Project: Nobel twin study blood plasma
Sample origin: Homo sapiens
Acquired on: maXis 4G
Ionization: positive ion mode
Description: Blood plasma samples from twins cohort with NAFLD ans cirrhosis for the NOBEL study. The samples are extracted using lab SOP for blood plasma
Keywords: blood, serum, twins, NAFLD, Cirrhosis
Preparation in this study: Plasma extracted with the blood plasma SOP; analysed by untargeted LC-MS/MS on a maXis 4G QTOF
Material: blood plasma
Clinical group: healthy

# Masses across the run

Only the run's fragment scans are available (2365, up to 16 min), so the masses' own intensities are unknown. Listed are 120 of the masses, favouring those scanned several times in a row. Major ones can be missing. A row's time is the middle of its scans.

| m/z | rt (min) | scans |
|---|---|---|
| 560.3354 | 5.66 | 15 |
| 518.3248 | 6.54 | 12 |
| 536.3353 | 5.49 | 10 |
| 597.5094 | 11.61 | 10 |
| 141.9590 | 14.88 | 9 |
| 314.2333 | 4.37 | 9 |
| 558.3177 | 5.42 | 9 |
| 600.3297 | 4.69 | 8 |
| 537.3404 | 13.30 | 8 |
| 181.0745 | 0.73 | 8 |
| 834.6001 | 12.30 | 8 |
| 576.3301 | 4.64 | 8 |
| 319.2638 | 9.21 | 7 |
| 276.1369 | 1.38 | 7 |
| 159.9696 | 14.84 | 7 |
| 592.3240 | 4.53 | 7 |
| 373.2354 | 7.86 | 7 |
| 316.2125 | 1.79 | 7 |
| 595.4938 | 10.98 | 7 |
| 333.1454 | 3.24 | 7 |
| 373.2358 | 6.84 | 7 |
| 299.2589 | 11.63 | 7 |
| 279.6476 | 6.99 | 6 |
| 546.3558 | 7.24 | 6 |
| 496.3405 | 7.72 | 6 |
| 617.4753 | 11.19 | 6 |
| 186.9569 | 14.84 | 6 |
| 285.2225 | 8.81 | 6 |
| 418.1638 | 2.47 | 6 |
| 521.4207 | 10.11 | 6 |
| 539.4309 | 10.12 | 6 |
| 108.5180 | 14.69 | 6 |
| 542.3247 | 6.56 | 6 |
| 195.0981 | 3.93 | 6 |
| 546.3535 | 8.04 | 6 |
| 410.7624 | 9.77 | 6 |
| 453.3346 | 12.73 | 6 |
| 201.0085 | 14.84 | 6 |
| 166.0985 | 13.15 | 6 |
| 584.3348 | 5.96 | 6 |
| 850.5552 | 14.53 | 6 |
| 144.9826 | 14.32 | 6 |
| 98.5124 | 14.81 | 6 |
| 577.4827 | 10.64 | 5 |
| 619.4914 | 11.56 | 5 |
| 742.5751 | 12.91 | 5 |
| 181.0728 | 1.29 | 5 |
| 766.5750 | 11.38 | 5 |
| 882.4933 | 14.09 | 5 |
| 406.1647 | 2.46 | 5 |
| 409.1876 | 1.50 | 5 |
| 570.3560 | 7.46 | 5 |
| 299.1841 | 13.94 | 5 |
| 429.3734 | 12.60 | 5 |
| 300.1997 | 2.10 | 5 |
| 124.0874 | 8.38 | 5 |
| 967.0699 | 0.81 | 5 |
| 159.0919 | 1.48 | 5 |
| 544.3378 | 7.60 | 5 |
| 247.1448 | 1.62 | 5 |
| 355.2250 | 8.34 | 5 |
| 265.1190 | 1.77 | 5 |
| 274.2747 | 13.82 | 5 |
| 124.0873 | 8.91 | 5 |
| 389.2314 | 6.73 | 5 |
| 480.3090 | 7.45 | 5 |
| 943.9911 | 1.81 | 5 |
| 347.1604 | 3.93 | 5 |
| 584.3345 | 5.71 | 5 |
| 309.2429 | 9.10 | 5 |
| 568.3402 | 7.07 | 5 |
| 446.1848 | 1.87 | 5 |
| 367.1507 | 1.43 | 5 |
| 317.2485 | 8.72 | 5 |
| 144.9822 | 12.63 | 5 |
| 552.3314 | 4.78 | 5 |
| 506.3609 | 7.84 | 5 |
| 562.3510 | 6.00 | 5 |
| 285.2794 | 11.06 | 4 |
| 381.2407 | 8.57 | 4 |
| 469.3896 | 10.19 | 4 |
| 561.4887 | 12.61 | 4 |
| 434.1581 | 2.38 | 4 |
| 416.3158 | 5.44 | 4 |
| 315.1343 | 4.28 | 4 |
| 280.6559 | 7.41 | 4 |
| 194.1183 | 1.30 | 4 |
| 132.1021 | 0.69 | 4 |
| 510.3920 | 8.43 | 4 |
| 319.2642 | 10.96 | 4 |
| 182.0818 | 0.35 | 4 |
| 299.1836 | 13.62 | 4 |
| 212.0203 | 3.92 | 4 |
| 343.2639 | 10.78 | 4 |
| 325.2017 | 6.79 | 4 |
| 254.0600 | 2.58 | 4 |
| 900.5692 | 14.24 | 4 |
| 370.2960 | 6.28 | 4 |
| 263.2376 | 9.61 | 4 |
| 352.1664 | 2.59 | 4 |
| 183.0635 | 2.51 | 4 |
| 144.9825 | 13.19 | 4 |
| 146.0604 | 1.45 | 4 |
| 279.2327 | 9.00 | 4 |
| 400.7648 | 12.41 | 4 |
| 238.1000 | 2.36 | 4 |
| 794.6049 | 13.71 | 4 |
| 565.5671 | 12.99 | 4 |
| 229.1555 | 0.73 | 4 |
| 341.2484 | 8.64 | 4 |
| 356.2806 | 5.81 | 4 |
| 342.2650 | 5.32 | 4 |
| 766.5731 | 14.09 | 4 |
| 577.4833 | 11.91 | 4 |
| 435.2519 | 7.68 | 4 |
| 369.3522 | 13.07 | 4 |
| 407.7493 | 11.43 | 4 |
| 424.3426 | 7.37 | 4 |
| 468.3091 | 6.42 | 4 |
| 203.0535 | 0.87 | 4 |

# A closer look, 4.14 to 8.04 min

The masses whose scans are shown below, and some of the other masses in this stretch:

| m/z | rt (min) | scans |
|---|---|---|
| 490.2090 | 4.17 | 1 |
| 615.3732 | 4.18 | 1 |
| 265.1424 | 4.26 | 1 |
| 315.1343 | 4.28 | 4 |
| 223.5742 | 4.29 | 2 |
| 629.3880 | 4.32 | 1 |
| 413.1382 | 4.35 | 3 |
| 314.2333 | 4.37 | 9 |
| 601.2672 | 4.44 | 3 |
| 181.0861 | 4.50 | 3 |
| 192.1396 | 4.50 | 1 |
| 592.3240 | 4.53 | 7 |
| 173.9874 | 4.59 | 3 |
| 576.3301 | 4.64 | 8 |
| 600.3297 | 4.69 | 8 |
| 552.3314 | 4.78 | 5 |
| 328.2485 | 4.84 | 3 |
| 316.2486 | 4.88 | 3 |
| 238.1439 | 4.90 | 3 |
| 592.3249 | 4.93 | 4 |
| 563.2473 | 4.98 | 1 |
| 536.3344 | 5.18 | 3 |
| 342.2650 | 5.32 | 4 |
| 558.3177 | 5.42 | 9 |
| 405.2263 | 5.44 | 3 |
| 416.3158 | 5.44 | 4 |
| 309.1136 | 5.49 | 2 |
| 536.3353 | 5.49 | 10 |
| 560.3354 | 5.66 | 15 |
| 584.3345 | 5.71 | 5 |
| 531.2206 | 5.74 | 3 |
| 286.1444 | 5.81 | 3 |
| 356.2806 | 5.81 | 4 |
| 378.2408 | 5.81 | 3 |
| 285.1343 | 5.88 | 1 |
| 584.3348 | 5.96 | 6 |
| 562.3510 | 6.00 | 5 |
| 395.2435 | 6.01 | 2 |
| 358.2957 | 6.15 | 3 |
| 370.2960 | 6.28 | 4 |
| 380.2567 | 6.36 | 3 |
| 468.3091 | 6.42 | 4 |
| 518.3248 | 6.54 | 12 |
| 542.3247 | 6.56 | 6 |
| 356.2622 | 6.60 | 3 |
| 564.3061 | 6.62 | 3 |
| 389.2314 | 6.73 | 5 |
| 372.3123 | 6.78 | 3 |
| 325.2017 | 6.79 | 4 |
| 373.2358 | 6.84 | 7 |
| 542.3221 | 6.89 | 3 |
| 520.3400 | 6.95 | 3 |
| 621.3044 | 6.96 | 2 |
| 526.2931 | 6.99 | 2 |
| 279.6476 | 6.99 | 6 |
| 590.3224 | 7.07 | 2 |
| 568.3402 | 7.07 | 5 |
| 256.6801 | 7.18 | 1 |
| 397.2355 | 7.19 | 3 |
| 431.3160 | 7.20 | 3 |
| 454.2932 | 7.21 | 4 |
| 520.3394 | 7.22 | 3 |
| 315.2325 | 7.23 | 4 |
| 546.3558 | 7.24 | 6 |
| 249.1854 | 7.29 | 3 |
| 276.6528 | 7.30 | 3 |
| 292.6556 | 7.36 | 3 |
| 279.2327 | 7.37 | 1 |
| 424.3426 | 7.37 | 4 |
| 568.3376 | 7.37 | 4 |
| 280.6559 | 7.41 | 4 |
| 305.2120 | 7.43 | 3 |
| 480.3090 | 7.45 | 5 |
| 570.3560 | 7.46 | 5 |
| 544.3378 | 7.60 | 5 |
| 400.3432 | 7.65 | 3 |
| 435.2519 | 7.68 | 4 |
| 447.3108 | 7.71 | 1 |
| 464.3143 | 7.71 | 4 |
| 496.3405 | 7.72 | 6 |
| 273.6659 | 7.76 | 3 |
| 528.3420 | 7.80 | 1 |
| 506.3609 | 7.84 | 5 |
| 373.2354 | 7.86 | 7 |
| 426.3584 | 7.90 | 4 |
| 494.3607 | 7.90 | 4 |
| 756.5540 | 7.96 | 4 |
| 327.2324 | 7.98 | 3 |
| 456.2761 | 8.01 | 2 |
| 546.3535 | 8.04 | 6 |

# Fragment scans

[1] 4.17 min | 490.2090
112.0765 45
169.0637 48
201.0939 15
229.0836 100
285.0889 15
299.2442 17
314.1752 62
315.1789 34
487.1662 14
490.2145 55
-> Mass differences fit C6H8O6 to 314.1752. Small ions: 112.0765 C6H10NO+. No formula scored well. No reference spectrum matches.

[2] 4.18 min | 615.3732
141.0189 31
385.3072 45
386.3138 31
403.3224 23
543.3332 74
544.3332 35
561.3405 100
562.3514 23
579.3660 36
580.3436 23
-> The ion is C32H55O11+. A better scan would help confirm this.

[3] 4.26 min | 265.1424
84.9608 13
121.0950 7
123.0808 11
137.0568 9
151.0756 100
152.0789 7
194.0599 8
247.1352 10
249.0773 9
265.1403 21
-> [M+H]+ of C15H20O4; a weak lead is Gamma-CEHC, Cc1c(O)cc2c(c1C)OC(C)(CCC(=O)O)CC2 or something close to it. A better scan would help confirm this. Confidence 0.51.
Fragment ions: 151.0756: C9H11O2+; 123.0808: C8H11O+
Candidates for C15H20O4 [M+H]+, with the chance of each: Gamma-CEHC, Cc1c(O)cc2c(c1C)OC(C)(CCC(=O)O)CC2, p=35%; Cc1cc(O)c(C)c2c1OC(C)(CCC(=O)O)CC2, p=17%; Cc1cc2c(c(C)c1O)CCC(C)(CCC(=O)O)O2, p=4%; none of these, p=44%

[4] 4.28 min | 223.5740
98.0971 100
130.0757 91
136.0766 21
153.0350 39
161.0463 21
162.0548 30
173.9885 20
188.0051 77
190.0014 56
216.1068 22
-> No formula scored well. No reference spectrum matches.

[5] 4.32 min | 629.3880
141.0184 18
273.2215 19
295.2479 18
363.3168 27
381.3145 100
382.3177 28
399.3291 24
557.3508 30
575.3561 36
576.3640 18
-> Best ion formula, uncertain: C33H57O11+. A better scan would help confirm this. Some main peaks are unassigned, so the spectrum may be mixed.

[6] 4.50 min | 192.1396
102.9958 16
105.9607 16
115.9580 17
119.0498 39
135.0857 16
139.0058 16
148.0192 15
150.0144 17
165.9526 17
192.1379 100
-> The ion is C12H18NO+. A better scan would help confirm this.

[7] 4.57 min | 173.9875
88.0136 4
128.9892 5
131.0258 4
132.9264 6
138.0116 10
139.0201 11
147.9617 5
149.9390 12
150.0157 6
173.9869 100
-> Best ion formula, uncertain: C7H6Cl2N+. A better scan would help confirm this.

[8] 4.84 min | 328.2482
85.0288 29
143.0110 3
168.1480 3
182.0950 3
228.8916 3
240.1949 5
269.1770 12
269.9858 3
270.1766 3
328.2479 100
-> Best ion formula, uncertain: C18H34NO4+. Confidence 0.70.
Fragment ions: 328.2479: precursor; 240.1949: C14H26NO2+; 182.0950: C10H14O3+•; 85.0288: C4H5O2+

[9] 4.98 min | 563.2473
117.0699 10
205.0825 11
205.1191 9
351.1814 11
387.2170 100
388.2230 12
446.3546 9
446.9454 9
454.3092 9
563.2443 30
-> Best ion formula, uncertain: C27H40NaO11+. Confidence 0.88.
Fragment ions: 563.2443: precursor; 387.2170: C23H31O5+; 351.1814: C19H27O6+; 205.1191: C11H18NaO2+; 117.0699: C9H9+

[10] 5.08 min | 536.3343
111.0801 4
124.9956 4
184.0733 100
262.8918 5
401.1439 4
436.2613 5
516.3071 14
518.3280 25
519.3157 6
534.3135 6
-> Tentatively the lipid PC 18:1 (C26H50NO8P, [M+H]+). A better scan would help confirm this. Confidence 0.54.
Fragment ions: 436.2613: C24H39NO4P+; 184.0733: C5H15NO4P+; 111.0801: C7H11O+

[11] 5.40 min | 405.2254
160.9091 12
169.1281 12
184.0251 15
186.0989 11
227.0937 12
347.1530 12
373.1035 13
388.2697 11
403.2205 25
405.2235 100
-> No formula scored well. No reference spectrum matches.

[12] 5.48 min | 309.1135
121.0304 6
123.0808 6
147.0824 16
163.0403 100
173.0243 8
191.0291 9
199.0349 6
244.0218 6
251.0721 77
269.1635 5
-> The ion is C19H17O4+. A better scan would help confirm this.

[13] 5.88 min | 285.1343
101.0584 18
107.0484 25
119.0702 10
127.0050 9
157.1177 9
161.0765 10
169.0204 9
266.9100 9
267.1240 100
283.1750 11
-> Mass differences fit H2O to 267.1240. Candidate ion formulas, none certain: C14H21O6+ 0.83; C15H17N4O2+ 0.17. Top candidate: [M+H]+ of C14H20O6. If C14H21O6+: assigned ions: 267.1240 C14H19O5+, 119.0702 C5H11O3+, 107.0484 C7H7O+. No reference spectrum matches.

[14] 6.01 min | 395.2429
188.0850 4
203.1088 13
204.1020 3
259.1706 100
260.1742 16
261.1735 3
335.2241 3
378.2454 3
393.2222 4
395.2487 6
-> No formula scored well. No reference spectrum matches.

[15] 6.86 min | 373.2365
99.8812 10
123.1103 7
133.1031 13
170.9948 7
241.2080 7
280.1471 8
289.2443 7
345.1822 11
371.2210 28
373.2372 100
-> Best ion formula, uncertain: C21H34NaO4+. A better scan would help confirm this.

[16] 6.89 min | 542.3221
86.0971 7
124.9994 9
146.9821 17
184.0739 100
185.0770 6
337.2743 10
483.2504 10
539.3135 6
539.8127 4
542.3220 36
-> Best ion formula, uncertain: C26H50NNaO7P+. Confidence 0.87. Likely class: Glycerophospholipids.
Fragment ions: 542.3220: precursor; 483.2504: C23H41NaO7P+; 337.2743: C21H37O3+; 146.9821: C2H5NaO4P+; 86.0971: C5H12N+

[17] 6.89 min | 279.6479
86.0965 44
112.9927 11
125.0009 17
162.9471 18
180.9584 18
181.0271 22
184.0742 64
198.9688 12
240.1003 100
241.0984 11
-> No formula scored well. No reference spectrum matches.

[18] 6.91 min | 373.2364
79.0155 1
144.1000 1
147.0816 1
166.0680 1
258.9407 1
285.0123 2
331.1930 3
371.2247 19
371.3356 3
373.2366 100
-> Best ion formula, uncertain: C21H34NaO4+. A better scan would help confirm this.

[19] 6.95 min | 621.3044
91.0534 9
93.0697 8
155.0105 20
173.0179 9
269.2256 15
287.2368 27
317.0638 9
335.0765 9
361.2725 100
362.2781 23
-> Probably LPI 20:4, C29H49O12P, as [M+H]+. Confidence 0.83.
Fragment ions: 361.2725: C23H37O3+; 335.0765: C16H15O8+; 317.0638: C9H18O10P+; 287.2368: C20H31O+; 269.2256: C20H29+; 155.0105: C3H8O5P+; 93.0697: C7H9+; 91.0534: C7H7+

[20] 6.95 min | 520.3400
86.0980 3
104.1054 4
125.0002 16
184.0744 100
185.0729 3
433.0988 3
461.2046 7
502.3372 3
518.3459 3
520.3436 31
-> C26H51NO7P+; most likely C26H50NO7P as [M+H]+. No structure assigned. Confidence 0.93. Likely class: Glycerophospholipids.
Fragment ions: 520.3436: precursor; 184.0744: C5H15NO4P+; 125.0002: C2H6O4P+

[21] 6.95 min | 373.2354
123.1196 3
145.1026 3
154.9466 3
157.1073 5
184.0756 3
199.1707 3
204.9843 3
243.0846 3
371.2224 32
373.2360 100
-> Best ion formula, uncertain: C21H34NaO4+. A better scan would help confirm this.

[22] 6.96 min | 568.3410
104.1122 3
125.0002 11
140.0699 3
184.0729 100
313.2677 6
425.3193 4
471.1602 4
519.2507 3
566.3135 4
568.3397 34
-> Probably LPC 22:6, C30H50NO7P, as [M+H]+. Confidence 0.74.
Fragment ions: 568.3397: precursor; 184.0729: C5H15NO4P+; 125.0002: C2H6O4P+

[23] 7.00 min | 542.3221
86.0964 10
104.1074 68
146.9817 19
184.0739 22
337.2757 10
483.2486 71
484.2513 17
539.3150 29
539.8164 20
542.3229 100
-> Comes out with scan 20, and together they fit one molecule, C26H50NO7P, as [M+H]+ there and [M+Na]+ here. Probably LPC 18:2, C26H50NO7P, as [M+Na]+. Confidence 0.72.
Fragment ions: 542.3229: precursor; 483.2486: C23H41NaO7P+; 337.2757: C21H37O3+; 146.9817: C2H5NaO4P+; 104.1074: C5H14NO+; 86.0964: C5H12N+

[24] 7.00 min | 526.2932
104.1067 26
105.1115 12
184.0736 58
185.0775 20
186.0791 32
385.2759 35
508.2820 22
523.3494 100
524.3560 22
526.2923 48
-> Best ion formula, uncertain: C27H45NO7P+.

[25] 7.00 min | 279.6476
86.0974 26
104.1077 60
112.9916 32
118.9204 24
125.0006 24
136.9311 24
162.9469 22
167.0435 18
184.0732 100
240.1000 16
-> No formula scored well. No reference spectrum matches.

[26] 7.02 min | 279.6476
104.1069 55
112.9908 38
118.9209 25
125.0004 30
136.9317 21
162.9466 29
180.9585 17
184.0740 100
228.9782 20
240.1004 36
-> No formula scored well. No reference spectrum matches.

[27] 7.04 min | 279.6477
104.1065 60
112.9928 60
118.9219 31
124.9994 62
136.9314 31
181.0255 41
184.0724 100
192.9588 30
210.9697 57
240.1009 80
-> No formula scored well. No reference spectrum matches.

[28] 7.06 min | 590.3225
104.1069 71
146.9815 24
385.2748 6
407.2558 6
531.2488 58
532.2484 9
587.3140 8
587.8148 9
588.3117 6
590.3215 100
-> Appears at about the same time as scan 22, and the two masses fit one molecule, C30H50NO7P, as [M+H]+ there and [M+Na]+ here. Probably LPC 22:6, C30H50NO7P, as [M+Na]+. Confidence 0.79.
Fragment ions: 590.3215: precursor; 531.2488: C27H41NaO7P+; 385.2748: C25H37O3+; 146.9815: C2H5NaO4P+; 104.1069: C5H14NO+

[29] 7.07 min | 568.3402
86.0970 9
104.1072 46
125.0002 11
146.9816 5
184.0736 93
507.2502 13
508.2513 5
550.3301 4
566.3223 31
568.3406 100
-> Probably LPC 22:6, C30H50NO7P, as [M+H]+. Confidence 0.86.
Fragment ions: 568.3406: precursor; 550.3301: C30H49NO6P+; 184.0736: C5H15NO4P+; 125.0002: C2H6O4P+; 104.1072: C5H14NO+; 86.0970: C5H12N+

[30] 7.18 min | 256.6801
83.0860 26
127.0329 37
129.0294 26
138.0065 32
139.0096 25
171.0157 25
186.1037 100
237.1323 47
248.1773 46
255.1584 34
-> No formula scored well. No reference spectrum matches.

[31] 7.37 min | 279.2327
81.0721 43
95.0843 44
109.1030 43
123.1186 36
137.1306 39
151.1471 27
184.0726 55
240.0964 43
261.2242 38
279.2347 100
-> No formula scored well. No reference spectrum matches.

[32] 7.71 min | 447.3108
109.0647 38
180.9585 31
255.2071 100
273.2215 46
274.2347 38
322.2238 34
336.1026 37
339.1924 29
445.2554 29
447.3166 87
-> No formula scored well. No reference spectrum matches.

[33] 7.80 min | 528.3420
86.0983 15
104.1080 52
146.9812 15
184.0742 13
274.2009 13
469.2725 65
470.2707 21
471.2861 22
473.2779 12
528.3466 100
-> No formula scored well. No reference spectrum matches.

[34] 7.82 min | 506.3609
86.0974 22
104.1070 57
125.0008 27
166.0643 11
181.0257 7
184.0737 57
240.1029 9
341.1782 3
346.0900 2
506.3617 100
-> Lipid LPC O-18:2 (C26H52NO6P, [M+H]+); chains and positions are not fixed. Confidence 0.92.
Fragment ions: 506.3617: precursor; 184.0737: C5H15NO4P+; 181.0257: C5H10O5P+; 125.0008: C2H6O4P+; 104.1070: C5H14NO+; 86.0974: C5H12N+

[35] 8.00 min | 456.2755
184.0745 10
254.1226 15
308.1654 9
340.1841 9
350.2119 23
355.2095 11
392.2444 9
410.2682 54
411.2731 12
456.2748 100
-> Best ion formula, uncertain: C27H38NO5+. Confidence 0.82.
Fragment ions: 456.2748: precursor; 410.2682: C26H36NO3+; 392.2444: C22H34NO5+; 350.2119: C23H28NO2+; 340.1841: C25H24O+•; 308.1654: C20H22NO2+

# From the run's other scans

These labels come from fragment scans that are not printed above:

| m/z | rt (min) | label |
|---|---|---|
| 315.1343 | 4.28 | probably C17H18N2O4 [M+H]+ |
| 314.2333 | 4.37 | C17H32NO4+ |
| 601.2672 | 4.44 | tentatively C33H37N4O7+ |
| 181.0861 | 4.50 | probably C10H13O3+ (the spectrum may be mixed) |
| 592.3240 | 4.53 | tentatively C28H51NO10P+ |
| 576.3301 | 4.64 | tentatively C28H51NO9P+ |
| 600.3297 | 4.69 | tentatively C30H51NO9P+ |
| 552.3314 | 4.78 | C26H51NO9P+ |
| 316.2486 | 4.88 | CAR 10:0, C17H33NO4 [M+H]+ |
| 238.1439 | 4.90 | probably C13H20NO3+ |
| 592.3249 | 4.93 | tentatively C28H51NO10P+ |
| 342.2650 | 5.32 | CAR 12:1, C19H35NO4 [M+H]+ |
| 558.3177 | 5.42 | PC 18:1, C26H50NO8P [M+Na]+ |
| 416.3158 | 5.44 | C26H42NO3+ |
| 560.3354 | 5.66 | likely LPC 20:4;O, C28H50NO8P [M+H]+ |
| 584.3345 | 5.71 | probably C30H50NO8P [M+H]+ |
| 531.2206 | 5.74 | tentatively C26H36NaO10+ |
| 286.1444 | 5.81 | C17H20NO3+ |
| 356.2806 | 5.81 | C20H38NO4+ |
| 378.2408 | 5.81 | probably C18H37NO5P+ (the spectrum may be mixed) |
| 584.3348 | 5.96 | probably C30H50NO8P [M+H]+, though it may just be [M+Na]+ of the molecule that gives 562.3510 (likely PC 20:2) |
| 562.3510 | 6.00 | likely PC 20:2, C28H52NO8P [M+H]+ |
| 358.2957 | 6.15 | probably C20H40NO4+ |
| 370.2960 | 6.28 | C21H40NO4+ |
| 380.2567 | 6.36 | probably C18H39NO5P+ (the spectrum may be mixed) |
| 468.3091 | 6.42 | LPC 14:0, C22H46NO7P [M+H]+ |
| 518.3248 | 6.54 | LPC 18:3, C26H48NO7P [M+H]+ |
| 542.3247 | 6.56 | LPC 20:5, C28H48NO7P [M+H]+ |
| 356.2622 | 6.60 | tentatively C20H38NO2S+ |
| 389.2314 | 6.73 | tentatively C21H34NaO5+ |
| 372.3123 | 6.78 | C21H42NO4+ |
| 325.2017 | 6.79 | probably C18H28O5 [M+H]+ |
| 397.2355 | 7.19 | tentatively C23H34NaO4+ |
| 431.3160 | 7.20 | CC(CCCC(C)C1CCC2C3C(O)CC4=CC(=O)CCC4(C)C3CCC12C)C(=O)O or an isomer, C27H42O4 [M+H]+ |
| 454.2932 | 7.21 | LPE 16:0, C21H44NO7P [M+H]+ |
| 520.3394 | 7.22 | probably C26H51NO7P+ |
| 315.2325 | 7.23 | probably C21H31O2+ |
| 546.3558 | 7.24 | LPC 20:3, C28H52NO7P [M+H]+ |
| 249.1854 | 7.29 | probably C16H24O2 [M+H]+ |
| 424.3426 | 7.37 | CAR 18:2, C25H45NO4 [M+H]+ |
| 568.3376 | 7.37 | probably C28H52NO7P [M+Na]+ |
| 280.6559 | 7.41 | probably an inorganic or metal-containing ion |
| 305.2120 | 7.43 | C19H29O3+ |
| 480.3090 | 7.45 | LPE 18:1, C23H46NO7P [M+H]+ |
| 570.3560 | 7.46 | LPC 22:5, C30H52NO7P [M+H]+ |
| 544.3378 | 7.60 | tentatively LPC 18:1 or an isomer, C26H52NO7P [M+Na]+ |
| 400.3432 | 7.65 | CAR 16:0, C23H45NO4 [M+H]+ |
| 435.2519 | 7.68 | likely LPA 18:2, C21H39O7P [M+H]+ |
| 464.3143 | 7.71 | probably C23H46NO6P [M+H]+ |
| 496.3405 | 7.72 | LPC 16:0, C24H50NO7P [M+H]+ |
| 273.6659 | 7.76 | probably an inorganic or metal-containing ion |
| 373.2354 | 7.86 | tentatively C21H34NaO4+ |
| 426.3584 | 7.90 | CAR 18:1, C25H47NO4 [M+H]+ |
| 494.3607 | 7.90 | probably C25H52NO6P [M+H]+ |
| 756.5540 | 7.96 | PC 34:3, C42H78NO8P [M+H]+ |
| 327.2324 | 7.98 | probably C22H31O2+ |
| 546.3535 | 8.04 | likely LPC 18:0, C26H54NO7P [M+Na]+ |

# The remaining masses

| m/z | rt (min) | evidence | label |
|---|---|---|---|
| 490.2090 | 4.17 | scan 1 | unassigned |
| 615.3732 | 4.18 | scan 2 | probably C32H55O11+ |
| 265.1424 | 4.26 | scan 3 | tentatively Gamma-CEHC or an isomer, C15H20O4 [M+H]+ |
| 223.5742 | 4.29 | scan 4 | unassigned |
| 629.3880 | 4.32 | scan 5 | tentatively C33H57O11+ (the spectrum may be mixed) |
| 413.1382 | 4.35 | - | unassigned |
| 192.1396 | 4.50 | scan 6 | probably C12H18NO+ |
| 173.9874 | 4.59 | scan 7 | tentatively C7H6Cl2N+ |
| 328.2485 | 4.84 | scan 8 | tentatively C18H34NO4+ |
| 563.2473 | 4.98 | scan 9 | tentatively C27H40NaO11+ |
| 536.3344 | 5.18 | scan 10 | tentatively PC 18:1, C26H50NO8P [M+H]+ |
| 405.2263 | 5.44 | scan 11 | unassigned |
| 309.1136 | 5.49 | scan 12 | probably C19H17O4+ |
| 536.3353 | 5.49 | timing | probably [M+H]+ of the molecule that gives 558.3177 (PC 18:1) |
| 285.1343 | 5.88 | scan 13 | unassigned |
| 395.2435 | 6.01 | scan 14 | unassigned |
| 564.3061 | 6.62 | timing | probably [M+Na]+ of the molecule that gives 542.3247 (LPC 20:5) |
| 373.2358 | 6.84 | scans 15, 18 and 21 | tentatively C21H34NaO4+ |
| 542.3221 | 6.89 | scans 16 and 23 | likely LPC 18:2, C26H50NO7P [M+Na]+ |
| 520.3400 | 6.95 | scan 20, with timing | probably [M+H]+ of the molecule that gives 542.3221 (likely LPC 18:2) |
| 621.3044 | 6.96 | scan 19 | likely LPI 20:4, C29H49O12P [M+H]+ |
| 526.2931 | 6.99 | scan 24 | tentatively C27H45NO7P+ |
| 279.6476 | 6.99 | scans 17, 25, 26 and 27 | unassigned |
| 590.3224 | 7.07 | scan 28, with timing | probably [M+Na]+ of the molecule that gives 568.3402 (likely LPC 22:6) |
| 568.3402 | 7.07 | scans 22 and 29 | likely LPC 22:6, C30H50NO7P [M+H]+ |
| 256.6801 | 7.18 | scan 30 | unassigned |
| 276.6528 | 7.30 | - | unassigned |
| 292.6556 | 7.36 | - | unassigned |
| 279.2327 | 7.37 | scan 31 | unassigned |
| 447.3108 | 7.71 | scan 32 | unassigned |
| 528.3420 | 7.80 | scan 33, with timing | probably [M+Na]+ of the molecule that gives 506.3609 (LPC O-18:2) |
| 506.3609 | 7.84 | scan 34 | LPC O-18:2, C26H52NO6P [M+H]+ |
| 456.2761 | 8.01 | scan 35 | tentatively C27H38NO5+ |

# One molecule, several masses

- At 5.42 min, 2 masses probably come from one molecule, PC 18:1 (C26H50NO8P): 558.3177 [M+Na]+ and 536.3353 [M+H]+.
- At 6.56 min, 2 masses probably come from one molecule, LPC 20:5 (C28H48NO7P): 542.3247 [M+H]+ and 564.3061 [M+Na]+.
- At 6.89 min, 2 masses probably come from one molecule, likely LPC 18:2 (C26H50NO7P): 542.3221 [M+Na]+ and 520.3400 [M+H]+.
- At 7.07 min, 2 masses probably come from one molecule, likely LPC 22:6 (C30H50NO7P): 568.3402 [M+H]+ and 590.3224 [M+Na]+.
- At 7.84 min, 2 masses probably come from one molecule, LPC O-18:2 (C26H52NO6P): 506.3609 [M+H]+ and 528.3420 [M+Na]+.